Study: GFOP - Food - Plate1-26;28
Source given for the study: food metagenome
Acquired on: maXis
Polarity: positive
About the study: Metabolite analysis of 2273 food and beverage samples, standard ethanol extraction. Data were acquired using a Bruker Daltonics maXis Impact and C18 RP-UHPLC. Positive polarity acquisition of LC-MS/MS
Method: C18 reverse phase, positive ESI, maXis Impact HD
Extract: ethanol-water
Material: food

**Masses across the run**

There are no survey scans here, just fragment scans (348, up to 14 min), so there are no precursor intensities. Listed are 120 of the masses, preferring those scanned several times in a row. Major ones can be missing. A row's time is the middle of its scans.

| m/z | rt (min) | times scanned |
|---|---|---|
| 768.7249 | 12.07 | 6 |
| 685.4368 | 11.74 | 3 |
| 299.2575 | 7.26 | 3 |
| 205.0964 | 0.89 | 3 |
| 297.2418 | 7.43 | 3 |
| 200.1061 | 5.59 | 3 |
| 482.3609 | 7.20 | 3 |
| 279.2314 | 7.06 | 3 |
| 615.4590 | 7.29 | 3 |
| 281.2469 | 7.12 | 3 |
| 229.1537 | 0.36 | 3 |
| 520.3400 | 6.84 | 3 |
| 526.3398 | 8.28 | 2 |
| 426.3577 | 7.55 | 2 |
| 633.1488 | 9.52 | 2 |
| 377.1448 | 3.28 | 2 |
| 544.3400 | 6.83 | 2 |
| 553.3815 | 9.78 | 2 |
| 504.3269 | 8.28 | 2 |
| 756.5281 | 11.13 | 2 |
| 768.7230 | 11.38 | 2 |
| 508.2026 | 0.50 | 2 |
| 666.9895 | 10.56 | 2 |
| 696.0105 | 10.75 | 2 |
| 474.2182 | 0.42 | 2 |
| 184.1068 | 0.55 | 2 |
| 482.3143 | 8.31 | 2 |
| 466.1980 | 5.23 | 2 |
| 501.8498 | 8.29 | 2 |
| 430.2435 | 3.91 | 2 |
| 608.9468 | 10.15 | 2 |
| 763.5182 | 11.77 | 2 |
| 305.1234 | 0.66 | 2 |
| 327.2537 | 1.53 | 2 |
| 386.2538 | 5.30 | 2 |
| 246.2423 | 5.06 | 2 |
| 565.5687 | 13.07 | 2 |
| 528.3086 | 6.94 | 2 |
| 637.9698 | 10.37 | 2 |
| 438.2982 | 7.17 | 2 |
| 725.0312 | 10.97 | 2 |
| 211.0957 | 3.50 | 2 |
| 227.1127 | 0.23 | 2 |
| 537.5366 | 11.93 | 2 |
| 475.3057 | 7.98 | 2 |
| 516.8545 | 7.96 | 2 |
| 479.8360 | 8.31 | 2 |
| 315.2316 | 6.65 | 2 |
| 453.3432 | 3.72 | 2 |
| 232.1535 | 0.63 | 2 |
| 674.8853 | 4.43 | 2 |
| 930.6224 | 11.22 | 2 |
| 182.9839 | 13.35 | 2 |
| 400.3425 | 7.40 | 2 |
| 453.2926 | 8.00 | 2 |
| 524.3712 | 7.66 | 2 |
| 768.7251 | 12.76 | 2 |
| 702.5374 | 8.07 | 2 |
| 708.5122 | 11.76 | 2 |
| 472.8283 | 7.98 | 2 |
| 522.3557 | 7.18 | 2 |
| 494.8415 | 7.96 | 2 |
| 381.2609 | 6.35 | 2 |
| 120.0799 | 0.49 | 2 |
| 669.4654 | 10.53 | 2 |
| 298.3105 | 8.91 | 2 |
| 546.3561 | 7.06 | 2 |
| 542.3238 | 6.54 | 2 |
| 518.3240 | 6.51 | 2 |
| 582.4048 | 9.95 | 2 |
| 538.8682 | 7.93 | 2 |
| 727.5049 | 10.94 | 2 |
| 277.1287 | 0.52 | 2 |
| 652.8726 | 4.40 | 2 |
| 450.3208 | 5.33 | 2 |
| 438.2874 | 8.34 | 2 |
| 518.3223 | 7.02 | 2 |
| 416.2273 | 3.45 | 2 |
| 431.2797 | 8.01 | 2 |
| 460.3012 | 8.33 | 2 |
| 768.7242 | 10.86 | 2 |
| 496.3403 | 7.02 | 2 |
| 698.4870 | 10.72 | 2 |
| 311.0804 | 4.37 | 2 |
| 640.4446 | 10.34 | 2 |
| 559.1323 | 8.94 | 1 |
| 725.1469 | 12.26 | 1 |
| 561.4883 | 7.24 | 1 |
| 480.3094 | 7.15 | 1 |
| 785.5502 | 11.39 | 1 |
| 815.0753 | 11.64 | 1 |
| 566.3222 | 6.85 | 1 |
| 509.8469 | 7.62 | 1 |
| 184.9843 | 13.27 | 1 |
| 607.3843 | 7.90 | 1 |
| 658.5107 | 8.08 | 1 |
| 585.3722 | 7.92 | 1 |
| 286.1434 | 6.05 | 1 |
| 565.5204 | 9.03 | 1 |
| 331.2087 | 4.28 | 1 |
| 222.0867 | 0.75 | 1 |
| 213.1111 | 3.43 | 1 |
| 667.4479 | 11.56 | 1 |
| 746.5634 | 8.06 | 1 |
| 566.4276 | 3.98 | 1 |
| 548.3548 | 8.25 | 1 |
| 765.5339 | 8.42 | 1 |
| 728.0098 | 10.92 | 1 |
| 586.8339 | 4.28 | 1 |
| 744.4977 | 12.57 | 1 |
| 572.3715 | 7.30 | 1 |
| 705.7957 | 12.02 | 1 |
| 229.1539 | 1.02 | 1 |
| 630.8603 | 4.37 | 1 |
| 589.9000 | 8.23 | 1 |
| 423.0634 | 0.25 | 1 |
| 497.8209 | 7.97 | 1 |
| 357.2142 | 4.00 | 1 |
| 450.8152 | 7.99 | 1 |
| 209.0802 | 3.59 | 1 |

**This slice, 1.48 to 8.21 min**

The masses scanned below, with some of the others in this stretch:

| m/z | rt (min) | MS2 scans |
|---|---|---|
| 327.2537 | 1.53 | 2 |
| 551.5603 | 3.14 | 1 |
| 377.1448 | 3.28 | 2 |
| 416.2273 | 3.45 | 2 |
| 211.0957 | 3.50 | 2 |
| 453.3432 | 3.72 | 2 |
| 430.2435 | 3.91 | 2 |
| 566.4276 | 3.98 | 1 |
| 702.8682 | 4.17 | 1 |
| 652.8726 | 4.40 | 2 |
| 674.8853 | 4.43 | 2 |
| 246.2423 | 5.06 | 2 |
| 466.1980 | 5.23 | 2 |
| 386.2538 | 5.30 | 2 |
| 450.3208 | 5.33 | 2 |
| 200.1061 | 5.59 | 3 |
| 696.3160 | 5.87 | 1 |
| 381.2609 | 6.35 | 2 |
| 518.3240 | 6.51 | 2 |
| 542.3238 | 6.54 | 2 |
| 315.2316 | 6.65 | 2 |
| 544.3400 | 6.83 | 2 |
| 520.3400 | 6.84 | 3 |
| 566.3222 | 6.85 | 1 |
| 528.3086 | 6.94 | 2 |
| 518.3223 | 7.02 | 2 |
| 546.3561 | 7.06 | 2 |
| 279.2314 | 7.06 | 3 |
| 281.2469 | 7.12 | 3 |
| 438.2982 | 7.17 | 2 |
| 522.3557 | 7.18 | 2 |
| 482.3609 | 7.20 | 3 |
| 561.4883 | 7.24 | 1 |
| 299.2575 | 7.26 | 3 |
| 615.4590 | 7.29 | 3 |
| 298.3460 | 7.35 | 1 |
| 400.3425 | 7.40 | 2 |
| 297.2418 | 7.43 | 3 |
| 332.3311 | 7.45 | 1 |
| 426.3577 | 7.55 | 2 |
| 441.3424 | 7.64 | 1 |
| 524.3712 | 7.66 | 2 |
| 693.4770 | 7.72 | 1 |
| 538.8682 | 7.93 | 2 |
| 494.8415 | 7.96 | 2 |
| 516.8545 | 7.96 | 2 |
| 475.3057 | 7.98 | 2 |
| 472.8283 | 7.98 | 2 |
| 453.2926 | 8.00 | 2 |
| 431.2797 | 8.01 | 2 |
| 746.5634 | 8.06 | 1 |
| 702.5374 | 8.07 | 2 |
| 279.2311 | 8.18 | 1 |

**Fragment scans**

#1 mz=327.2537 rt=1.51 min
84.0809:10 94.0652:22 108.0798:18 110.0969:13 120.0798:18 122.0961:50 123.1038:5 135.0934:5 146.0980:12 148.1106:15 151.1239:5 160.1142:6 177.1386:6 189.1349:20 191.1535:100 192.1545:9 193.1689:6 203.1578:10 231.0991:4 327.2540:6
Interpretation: Small ions: 122.0961 C8H12N+, 110.0969 C7H12N+, 94.0652 C6H8N+, 84.0809 C5H10N+. Tentative formulas, best first: C20H31N4+, score 0.16. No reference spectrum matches.

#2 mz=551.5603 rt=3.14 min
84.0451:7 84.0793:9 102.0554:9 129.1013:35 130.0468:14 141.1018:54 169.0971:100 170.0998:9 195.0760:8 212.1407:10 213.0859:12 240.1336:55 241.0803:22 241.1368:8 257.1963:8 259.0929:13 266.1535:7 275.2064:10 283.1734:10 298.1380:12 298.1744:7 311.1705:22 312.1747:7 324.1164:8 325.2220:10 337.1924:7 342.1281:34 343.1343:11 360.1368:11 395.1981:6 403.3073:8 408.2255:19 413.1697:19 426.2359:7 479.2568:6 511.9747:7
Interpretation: Small ions: 102.0554 C4H8NO2+, 84.0793 C5H10N+, 84.0451 C4H6NO+. No formula scored well. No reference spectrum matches.

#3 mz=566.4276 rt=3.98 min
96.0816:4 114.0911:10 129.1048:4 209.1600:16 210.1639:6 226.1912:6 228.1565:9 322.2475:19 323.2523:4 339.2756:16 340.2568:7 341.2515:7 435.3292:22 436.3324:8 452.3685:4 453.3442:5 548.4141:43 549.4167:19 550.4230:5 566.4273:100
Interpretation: Ion C30H56N5O5+, likely [M+H]+ of C30H55N5O5; structure open. Estimated probability 0.83.
Fragment ions:
566.4273: precursor
548.4141: C30H54N5O4+
435.3292: C24H43N4O3+
341.2515: C17H33N4O3+
340.2568: C18H34N3O3+
339.2756: C18H35N4O2+
322.2475: C18H32N3O2+
226.1912: C12H24N3O+
209.1600: C7H21N4O3+
114.0911: C6H12NO+
96.0816: C6H10N+
Structure candidates for C30H55N5O5 [M+H]+, most likely first:
O=C1CCCCCNC(=O)CCCCCNC(=O)CCCCCNC(=O)CCCCCNC(=O)CCCCCN1 (45%)
not listed (55%)

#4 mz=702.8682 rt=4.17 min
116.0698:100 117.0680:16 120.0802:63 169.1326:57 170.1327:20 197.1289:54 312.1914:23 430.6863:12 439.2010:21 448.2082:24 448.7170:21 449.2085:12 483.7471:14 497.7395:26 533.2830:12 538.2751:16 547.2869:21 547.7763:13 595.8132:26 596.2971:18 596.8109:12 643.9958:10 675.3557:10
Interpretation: Small ions: 120.0802 C8H10N+, 116.0698 C5H10NO2+. Possible markers: 120.0802 (phenylalanine immonium). No formula scored well. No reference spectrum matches.

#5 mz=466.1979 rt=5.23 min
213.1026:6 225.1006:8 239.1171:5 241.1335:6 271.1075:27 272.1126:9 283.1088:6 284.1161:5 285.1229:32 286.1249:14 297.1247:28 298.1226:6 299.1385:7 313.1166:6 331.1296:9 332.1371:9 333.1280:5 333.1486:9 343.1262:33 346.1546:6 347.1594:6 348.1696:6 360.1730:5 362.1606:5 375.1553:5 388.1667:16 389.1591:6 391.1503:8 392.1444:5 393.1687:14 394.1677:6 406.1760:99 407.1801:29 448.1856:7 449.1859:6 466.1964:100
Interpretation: Ion C25H28N3O6+, likely [M+H]+ of C25H27N3O6; structure open. Estimated probability 0.72. Class: Tetrapyrroles and derivatives.
Fragment ions:
466.1964: precursor
448.1856: C25H26N3O5+
406.1760: C23H24N3O4+
393.1687: C24H25O5+
392.1444: C23H22NO5+
391.1503: C24H23O5+
388.1667: C23H22N3O3+
348.1696: C21H22N3O2+
346.1546: C21H20N3O2+
343.1262: C18H19N2O5+
333.1486: C22H21O3+
332.1371: C20H18N3O2+
313.1166: C17H17N2O4+
299.1385: C17H19N2O3+
298.1226: C21H16NO+
297.1247: C22H17O+
285.1229: C16H17N2O3+
284.1161: C19H14N3+
271.1075: C15H15N2O3+
241.1335: C15H17N2O+
239.1171: C15H15N2O+
225.1006: C14H13N2O+
213.1026: C13H13N2O+

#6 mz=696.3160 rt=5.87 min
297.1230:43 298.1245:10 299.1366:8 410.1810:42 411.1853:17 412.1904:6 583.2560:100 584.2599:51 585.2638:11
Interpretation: Tentative formulas, best first: C41H46NO9+, score 0.12. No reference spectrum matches.

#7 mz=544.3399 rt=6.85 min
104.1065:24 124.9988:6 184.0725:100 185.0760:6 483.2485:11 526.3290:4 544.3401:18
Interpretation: Fragments are those of a lysophosphatidylcholine. Mass fits LPC 20:4, C28H50NO7P, as [M+H]+. Double-bond position and branching are not determined.
Fragment ions:
544.3401: precursor
526.3290: C28H49NO6P+
184.0725: C5H15NO4P+
124.9988: C2H6O4P+
104.1065: C5H14NO+

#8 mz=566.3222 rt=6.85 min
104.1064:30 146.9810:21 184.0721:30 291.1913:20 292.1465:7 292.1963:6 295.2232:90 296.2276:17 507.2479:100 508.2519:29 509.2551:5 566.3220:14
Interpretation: Comes out with scan 7, and the two masses fit one molecule, C28H50NO7P, as [M+H]+ there and [M+Na]+ here. Probably LPC 20:4, C28H50NO7P, as [M+Na]+. This scan alone may not settle the call. Estimated probability 0.82.
Fragment ions:
566.3220: precursor
507.2479: C25H41NaO7P+
146.9810: C2H5NaO4P+
104.1064: C5H14NO+

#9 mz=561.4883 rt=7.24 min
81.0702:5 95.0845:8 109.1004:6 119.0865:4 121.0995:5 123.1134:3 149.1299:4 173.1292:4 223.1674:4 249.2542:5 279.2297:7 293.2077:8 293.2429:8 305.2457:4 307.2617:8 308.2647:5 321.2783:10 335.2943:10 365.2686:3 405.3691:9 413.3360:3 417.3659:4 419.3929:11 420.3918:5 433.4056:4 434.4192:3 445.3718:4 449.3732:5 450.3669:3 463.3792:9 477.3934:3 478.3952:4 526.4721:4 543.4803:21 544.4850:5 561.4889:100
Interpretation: Ion formula C36H65O4+; adduct and structure open. Estimated probability 0.91. Class: Fatty Acyls. This scan alone may not settle the call.
Fragment ions:
561.4889: precursor
477.3934: C30H53O4+
463.3792: C29H51O4+
433.4056: C29H53O2+
405.3691: C27H49O2+
365.2686: C22H37O4+
335.2943: C22H39O2+
321.2783: C21H37O2+
307.2617: C20H35O2+
305.2457: C20H33O2+
293.2077: C18H29O3+
279.2297: C18H31O2+
249.2542: C18H33+
223.1674: C14H23O2+
121.0995: C9H13+
109.1004: C8H13+
95.0845: C7H11+
81.0702: C6H9+

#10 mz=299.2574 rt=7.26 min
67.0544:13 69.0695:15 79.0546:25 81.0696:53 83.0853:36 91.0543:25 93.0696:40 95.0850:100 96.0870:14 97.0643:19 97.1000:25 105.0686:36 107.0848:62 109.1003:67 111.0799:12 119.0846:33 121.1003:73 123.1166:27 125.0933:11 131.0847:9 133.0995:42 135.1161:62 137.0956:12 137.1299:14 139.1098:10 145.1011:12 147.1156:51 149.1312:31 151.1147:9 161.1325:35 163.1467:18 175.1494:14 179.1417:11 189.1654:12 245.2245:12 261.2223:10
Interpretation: A weak lead: FA 18:1;O, C18H34O3, [M+H]+. Estimated probability 0.51.
Fragment ions:
245.2245: C18H29+
163.1467: C12H19+
161.1325: C12H17+
149.1312: C11H17+
147.1156: C11H15+
145.1011: C11H13+
139.1098: C9H15O+
137.0956: C9H13O+
135.1161: C10H15+
133.0995: C10H13+
131.0847: C10H11+
123.1166: C9H15+
121.1003: C9H13+
119.0846: C9H11+
111.0799: C7H11O+
109.1003: C8H13+
107.0848: C8H11+
105.0686: C8H9+
97.1000: C7H13+
97.0643: C6H9O+
95.0850: C7H11+
93.0696: C7H9+
91.0543: C7H7+
83.0853: C6H11+
81.0696: C6H9+
79.0546: C6H7+
69.0695: C5H9+
67.0544: C5H7+

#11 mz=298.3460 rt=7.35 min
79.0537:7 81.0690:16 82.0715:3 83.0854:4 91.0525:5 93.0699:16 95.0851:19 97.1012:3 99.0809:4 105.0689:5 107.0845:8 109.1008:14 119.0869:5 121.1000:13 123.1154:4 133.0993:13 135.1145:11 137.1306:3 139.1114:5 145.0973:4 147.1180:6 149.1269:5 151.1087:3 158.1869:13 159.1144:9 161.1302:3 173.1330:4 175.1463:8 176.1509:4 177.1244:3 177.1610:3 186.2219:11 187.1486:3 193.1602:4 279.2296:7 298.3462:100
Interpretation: Ion formula C20H44N+; adduct and structure open. This scan alone may not settle the call.

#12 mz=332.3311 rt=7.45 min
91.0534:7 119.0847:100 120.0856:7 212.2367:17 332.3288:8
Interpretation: [M]+ of C23H42N; probably dodecyl-[(4-ethylphenyl)methyl]-dimethylazanium, CCCCCCCCCCCC[N+](C)(C)Cc1ccc(CC)cc1 or a near isomer. Estimated probability 0.72.
Fragment ions:
332.3288: precursor
212.2367: C14H30N+
119.0847: C9H11+
91.0534: C7H7+

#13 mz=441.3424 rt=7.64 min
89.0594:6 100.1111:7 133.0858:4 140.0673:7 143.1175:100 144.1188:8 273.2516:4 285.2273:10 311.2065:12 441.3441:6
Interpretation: Ion formula probably C23H45N4O4+. This ion alone may not settle the call. Estimated probability 0.54.
Fragment ions:
441.3441: precursor
311.2065: C15H27N4O3+
285.2273: C14H29N4O2+
273.2516: C15H33N2O2+
143.1175: C7H15N2O+
100.1111: C6H14N+

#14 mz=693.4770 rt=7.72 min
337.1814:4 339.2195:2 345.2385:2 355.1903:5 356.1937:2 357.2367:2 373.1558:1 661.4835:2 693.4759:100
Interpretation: Ion formula probably C34H70NaO12+. This ion alone may not settle the call. Estimated probability 0.67.
Fragment ions:
693.4759: precursor
337.1814: C15H29O8+

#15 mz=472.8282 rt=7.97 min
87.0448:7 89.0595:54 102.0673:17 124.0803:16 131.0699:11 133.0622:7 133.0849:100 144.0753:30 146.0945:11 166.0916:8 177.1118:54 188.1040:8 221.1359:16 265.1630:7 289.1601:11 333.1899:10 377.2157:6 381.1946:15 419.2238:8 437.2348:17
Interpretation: Small ions: 89.0595 C4H9O2+, 87.0448 C4H7O2+. Possible markers: 89.0595 (polyethylene glycol unit). No formula scored well. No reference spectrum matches.

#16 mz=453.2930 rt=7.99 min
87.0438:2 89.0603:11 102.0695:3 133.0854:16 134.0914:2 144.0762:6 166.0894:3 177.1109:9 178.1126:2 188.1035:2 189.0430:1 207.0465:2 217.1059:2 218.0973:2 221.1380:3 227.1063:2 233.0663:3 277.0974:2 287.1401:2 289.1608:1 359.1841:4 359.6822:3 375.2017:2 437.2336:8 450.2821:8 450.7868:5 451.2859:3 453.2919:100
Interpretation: Small ions: 89.0603 C4H9O2+, 87.0438 C4H7O2+. Possible markers: 89.0603 (polyethylene glycol unit). No formula scored well. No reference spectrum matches.

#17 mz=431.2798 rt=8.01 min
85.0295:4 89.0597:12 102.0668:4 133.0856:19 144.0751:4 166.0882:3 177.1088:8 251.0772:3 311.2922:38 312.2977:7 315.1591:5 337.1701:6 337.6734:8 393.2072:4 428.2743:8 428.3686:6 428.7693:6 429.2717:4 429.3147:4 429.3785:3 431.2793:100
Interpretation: Ion formula C26H39O5+; adduct and structure open. This scan alone may not settle the call.

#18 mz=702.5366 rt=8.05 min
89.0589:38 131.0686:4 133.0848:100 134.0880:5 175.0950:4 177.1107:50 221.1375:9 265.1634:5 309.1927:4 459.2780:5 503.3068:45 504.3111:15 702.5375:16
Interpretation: Ion formula probably C35H76NO12+. Estimated probability 0.63.
Fragment ions:
702.5375: precursor
503.3068: C22H47O12+
459.2780: C20H43O11+
265.1634: C12H25O6+
221.1375: C10H21O5+
177.1107: C8H17O4+
175.0950: C8H15O4+
133.0848: C6H13O3+
131.0686: C6H11O3+
89.0589: C4H9O2+
Structure candidates for C35H72O12 [M+NH4]+, most likely first:
CCCCCCCCCCCCCOCCOCCOCCOCCOCCOCCOCCOCCOCCOCCOCCO (26%)
CCCCCCCCCCCC(C)OCCOCCOCCOCCOCCOCCOCCOCCOCCOCCOCCO (in silico) (4%)
not listed (70%)

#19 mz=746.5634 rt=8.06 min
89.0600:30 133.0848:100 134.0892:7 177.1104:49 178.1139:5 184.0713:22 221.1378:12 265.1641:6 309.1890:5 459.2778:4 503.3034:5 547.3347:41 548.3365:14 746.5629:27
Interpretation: Ion C37H80NO13+, likely [M+NH4]+ of C37H76O13; structure open. Estimated probability 0.75. Class: Organooxygen compounds.
Fragment ions:
746.5629: precursor
503.3034: C22H47O12+
459.2778: C20H43O11+
309.1890: C14H29O7+
265.1641: C12H25O6+
221.1378: C10H21O5+
177.1104: C8H17O4+
133.0848: C6H13O3+
89.0600: C4H9O2+
Structure candidates for C37H76O13 [M+NH4]+, most likely first:
CCCCCCCCCCCCCOCCOCCOCCOCCOCCOCCOCCOCCOCCOCCOCCOCCO (9%)
CCCCCCCCCCCC(C)OCCOCCOCCOCCOCCOCCOCCOCCOCCOCCOCCOCCO (in silico) (6%)
not listed (85%)

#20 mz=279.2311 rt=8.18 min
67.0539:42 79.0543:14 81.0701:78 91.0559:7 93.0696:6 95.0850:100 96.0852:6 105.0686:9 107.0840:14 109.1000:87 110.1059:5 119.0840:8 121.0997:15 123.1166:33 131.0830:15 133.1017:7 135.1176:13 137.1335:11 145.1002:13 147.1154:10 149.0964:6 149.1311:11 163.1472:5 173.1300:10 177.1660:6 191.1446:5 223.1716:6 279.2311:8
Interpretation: Probably FA 18:3, C18H30O2, as [M+H]+. Estimated probability 0.81.
Fragment ions:
279.2311: precursor
163.1472: C12H19+
149.1311: C11H17+
149.0964: C10H13O+
147.1154: C11H15+
145.1002: C11H13+
133.1017: C10H13+
123.1166: C9H15+
121.0997: C9H13+
119.0840: C9H11+
109.1000: C8H13+
107.0840: C8H11+
105.0686: C8H9+
95.0850: C7H11+
93.0696: C7H9+
81.0701: C6H9+
79.0543: C6H7+
67.0539: C5H7+

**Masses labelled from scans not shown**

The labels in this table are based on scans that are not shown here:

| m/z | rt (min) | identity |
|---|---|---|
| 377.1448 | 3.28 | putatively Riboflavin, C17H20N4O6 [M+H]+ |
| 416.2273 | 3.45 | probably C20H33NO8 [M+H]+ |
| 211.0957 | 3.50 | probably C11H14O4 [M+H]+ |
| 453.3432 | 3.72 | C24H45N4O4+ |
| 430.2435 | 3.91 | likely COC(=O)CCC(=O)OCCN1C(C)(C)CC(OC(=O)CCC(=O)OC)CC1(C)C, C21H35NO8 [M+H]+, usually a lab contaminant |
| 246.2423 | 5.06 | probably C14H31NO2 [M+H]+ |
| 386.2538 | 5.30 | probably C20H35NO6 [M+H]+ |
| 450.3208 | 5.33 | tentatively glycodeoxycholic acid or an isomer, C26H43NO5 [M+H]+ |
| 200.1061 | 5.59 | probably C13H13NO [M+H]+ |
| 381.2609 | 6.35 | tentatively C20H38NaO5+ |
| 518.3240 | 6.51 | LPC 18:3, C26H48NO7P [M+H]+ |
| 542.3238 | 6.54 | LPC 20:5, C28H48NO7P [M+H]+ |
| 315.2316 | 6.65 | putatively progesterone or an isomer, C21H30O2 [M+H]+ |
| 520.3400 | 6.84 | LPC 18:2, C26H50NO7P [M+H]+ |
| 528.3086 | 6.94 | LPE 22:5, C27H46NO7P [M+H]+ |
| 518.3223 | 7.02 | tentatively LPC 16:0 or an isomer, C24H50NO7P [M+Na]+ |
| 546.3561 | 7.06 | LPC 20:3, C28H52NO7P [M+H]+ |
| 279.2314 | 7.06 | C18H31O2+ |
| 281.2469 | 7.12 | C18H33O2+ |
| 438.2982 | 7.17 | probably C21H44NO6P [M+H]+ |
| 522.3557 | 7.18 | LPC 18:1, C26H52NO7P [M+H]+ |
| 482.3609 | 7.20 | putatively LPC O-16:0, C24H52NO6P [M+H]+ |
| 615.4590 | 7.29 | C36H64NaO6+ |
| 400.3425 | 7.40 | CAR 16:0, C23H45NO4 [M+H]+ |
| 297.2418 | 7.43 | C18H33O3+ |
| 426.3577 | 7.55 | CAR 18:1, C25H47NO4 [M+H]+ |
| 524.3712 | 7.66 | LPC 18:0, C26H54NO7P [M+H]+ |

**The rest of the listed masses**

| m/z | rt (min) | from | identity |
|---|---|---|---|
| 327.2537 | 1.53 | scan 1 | unknown |
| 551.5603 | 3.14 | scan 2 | unknown |
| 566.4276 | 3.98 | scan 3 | probably C30H55N5O5 [M+H]+ |
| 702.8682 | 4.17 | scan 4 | unknown |
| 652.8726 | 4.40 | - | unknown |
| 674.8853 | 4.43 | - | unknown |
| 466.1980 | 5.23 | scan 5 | probably C25H27N3O6 [M+H]+ |
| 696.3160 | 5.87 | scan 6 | unknown |
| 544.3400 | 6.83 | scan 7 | LPC 20:4, C28H50NO7P [M+H]+ |
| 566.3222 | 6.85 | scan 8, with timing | probably [M+Na]+ of the molecule that gives 544.3400 (LPC 20:4) |
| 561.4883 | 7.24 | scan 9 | probably C36H65O4+ |
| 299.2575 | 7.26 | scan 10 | tentatively FA 18:1;O, C18H34O3 [M+H]+ |
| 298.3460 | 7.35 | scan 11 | probably C20H44N+ |
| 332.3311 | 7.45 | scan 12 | likely dodecyl-[(4-ethylphenyl)methyl]-dimethylazanium or an isomer, C23H42N [M]+, usually a lab contaminant |
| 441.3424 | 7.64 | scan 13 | tentatively C23H45N4O4+ |
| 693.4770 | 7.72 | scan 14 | tentatively C34H70NaO12+ |
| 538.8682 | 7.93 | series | probably a PEG-type polymer or detergent, one of a series with steps of C2H4O |
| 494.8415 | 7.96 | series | probably a PEG-type polymer or detergent, one of a series with steps of C2H4O |
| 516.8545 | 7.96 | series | probably a PEG-type polymer or detergent, one of a series with steps of C2H4O |
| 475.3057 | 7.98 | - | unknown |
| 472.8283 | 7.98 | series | probably a PEG-type polymer or detergent, one of a series with steps of C2H4O |
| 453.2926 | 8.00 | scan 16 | unknown |
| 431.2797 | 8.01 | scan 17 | probably C26H39O5+ |
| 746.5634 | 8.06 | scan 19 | probably C37H76O13 [M+NH4]+ |
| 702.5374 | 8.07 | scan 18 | tentatively C35H76NO12+ |
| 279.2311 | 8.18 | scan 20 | likely FA 18:3, C18H30O2 [M+H]+ |

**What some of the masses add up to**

- At 6.83 min, 2 masses probably come from one molecule, LPC 20:4 (C28H50NO7P): 544.3400 [M+H]+ and 566.3222 [M+Na]+.